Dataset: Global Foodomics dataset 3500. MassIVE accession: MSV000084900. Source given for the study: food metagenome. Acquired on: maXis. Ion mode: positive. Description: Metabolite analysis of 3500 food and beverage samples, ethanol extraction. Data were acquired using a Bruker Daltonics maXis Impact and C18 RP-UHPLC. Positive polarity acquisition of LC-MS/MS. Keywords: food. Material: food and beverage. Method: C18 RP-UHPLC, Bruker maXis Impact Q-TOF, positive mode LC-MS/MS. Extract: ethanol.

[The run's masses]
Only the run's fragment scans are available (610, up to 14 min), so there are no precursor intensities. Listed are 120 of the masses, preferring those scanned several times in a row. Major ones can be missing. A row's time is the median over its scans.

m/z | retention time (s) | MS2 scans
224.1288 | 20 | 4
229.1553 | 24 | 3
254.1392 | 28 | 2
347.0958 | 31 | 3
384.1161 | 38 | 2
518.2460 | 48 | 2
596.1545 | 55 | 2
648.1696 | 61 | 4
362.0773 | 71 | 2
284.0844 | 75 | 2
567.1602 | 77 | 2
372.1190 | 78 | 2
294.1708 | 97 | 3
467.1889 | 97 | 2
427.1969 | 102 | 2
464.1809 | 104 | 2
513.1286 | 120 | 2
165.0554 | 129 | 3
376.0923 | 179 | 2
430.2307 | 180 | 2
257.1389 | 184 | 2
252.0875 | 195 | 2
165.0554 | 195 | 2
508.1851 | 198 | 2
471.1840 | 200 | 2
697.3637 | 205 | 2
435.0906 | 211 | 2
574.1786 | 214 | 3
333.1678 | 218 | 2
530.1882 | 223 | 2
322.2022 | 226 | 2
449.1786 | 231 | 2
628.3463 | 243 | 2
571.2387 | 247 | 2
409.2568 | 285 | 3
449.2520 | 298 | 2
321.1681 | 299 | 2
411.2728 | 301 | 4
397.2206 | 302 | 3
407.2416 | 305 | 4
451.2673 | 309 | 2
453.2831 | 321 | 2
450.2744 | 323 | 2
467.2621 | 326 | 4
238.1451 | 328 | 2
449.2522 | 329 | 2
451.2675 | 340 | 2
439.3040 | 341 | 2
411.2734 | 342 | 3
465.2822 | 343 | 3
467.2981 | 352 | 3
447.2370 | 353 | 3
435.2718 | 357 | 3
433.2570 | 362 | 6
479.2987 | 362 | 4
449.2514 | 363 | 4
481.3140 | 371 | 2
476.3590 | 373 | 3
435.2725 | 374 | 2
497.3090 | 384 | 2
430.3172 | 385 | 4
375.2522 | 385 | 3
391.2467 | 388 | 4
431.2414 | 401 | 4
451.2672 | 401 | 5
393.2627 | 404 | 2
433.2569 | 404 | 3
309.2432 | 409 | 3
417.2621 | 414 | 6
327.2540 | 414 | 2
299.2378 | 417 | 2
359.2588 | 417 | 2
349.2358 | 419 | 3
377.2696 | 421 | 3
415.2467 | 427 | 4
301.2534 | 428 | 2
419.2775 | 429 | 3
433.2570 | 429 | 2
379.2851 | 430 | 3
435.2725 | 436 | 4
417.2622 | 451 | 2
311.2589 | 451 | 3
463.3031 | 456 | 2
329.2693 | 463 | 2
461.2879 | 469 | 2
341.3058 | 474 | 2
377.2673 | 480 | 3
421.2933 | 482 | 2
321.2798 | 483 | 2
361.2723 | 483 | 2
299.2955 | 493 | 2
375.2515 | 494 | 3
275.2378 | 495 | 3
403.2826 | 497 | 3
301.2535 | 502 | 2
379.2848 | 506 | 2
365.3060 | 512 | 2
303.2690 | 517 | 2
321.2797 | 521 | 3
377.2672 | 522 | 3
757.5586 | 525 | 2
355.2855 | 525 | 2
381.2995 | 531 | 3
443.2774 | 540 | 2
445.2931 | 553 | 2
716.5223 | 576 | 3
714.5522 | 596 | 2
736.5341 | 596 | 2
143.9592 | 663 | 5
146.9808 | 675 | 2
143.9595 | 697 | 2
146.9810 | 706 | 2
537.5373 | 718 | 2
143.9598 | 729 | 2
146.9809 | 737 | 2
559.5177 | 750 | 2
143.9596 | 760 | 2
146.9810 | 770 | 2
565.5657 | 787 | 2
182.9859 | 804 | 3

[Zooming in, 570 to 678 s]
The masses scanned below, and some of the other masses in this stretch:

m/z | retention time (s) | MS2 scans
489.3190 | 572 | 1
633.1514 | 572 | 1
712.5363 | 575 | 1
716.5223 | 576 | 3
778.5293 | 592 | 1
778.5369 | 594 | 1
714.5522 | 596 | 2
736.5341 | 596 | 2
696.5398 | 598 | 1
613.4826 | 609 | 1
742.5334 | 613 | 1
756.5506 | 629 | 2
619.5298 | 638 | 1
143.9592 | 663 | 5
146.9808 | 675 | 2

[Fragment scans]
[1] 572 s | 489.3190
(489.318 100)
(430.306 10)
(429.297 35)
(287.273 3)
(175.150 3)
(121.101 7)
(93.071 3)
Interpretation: Composition C27H46NaO6+; not identified further. A better scan would help confirm this.

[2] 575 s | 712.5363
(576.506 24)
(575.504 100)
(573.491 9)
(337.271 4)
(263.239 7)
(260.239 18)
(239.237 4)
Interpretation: Tentatively the lipid HexCer 34:3;O3 (C40H73NO9, [M+H]+). Confidence 0.68.

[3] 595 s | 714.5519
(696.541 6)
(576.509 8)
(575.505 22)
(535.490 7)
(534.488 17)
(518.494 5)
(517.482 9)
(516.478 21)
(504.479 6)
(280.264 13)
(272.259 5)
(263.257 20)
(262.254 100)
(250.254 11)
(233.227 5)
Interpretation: Tentatively the lipid HexCer 34:2;O3 (C40H75NO9, [M+H]+). Confidence 0.54.

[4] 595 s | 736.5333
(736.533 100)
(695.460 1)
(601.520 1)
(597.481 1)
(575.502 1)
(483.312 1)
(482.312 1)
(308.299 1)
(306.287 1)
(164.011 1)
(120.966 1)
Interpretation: Comes out with scan 3, and together they fit one molecule, C40H75NO9, as [M+H]+ there and [M+Na]+ here. The ion is then C40H75NNaO9+.

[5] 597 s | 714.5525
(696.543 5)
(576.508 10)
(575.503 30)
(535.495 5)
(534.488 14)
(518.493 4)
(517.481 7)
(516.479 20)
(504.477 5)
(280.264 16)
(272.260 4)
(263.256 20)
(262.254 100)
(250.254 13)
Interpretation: Tentatively the lipid HexCer 34:2;O3 (C40H75NO9, [M+H]+). Confidence 0.54.

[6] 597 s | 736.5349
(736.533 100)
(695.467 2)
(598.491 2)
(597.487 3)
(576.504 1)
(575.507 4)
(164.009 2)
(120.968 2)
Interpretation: Appears at about the same time as scan 3, and the two masses fit one molecule, C40H75NO9, as [M+H]+ there and [M+Na]+ here. Tentatively the lipid HexCer 34:2;O3 (C40H75NO9, [M+Na]+). Another ion of the same compound would help confirm this. Confidence 0.58.

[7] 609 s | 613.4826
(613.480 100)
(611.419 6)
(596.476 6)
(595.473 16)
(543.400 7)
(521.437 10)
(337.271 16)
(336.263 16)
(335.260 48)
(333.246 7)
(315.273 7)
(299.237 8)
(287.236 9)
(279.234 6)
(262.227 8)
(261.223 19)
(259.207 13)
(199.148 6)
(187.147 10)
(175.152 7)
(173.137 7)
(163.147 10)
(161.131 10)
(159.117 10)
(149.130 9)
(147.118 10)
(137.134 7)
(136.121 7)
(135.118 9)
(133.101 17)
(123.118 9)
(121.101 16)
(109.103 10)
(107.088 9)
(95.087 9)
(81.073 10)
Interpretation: Mass differences fit H2O to 595.473. Fragments with one fitting formula: 159.117 C12H15+, 147.118 C11H15+, 135.118 C10H15+, 123.118 C9H15+, 121.101 C9H13+.

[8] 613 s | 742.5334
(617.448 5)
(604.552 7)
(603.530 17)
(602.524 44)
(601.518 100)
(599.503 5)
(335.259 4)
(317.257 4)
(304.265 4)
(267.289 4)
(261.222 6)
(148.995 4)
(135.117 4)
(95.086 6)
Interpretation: Mass differences fit C2H8NO4P to 601.518. Fragments with one fitting formula: 95.086 C7H11+.

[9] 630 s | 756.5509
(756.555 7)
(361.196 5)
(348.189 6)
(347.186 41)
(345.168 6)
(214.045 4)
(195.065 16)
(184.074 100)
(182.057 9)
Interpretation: Tentative composition C40H80NNaO8P+. Confidence 0.56.

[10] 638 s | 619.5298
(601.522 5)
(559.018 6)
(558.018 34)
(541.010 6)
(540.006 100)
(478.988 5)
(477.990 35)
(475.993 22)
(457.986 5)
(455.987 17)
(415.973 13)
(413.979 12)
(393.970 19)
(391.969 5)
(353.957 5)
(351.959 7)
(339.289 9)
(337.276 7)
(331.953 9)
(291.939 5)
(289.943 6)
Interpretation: Tentative composition C39H71O5+. Some main peaks are unassigned, so the spectrum may be mixed.

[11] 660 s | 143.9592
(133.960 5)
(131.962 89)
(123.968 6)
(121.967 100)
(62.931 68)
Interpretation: Reads as inorganic or metal-containing ion. Confidence 0.80.

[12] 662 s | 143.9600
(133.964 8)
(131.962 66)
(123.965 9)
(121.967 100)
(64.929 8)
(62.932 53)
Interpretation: Reads as inorganic or metal-containing ion. Confidence 0.80.

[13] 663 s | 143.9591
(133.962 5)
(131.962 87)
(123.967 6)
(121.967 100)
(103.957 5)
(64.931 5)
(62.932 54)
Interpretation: Reads as inorganic or metal-containing ion. Confidence 0.80.

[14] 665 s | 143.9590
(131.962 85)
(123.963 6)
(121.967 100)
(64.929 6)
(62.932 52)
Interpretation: Reads as inorganic or metal-containing ion. Confidence 0.80.

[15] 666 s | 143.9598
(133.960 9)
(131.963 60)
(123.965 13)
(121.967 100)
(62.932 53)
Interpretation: Reads as inorganic or metal-containing ion. Confidence 0.80.

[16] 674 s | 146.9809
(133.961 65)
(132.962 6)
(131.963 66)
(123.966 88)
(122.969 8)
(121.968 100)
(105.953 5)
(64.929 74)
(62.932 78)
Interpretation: Reads as inorganic or metal-containing ion. Confidence 0.80.

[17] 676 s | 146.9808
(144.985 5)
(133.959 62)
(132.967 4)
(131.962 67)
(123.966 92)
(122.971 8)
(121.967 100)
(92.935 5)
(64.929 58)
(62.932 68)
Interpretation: Reads as inorganic or metal-containing ion. Confidence 0.80.

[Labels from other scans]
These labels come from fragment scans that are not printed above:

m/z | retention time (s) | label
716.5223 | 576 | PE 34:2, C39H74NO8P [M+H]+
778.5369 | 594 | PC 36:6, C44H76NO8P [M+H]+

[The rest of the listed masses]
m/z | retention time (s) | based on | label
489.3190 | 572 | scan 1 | probably C27H46NaO6+
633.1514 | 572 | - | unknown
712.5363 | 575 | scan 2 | tentatively HexCer 34:3;O3, C40H73NO9 [M+H]+
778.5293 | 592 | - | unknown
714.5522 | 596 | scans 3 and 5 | tentatively HexCer 34:2;O3, C40H75NO9 [M+H]+
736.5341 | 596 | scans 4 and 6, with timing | probably [M+Na]+ of the molecule that gives 714.5522 (tentatively HexCer 34:2;O3)
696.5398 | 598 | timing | probably [M+H-H2O]+ of the molecule that gives 714.5522 (tentatively HexCer 34:2;O3)
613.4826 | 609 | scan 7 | unknown
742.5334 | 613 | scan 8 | unknown
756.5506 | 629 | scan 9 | tentatively C40H80NNaO8P+
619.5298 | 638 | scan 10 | tentatively C39H71O5+ (the spectrum may be mixed)
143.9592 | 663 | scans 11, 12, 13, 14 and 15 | probably an inorganic or metal-containing ion
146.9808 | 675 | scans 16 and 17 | probably an inorganic or metal-containing ion

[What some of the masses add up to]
- At 596 s, 3 masses probably come from one molecule, tentatively HexCer 34:2;O3 (C40H75NO9): 714.5522 [M+H]+, 736.5341 [M+Na]+ and 696.5398 [M+H-H2O]+.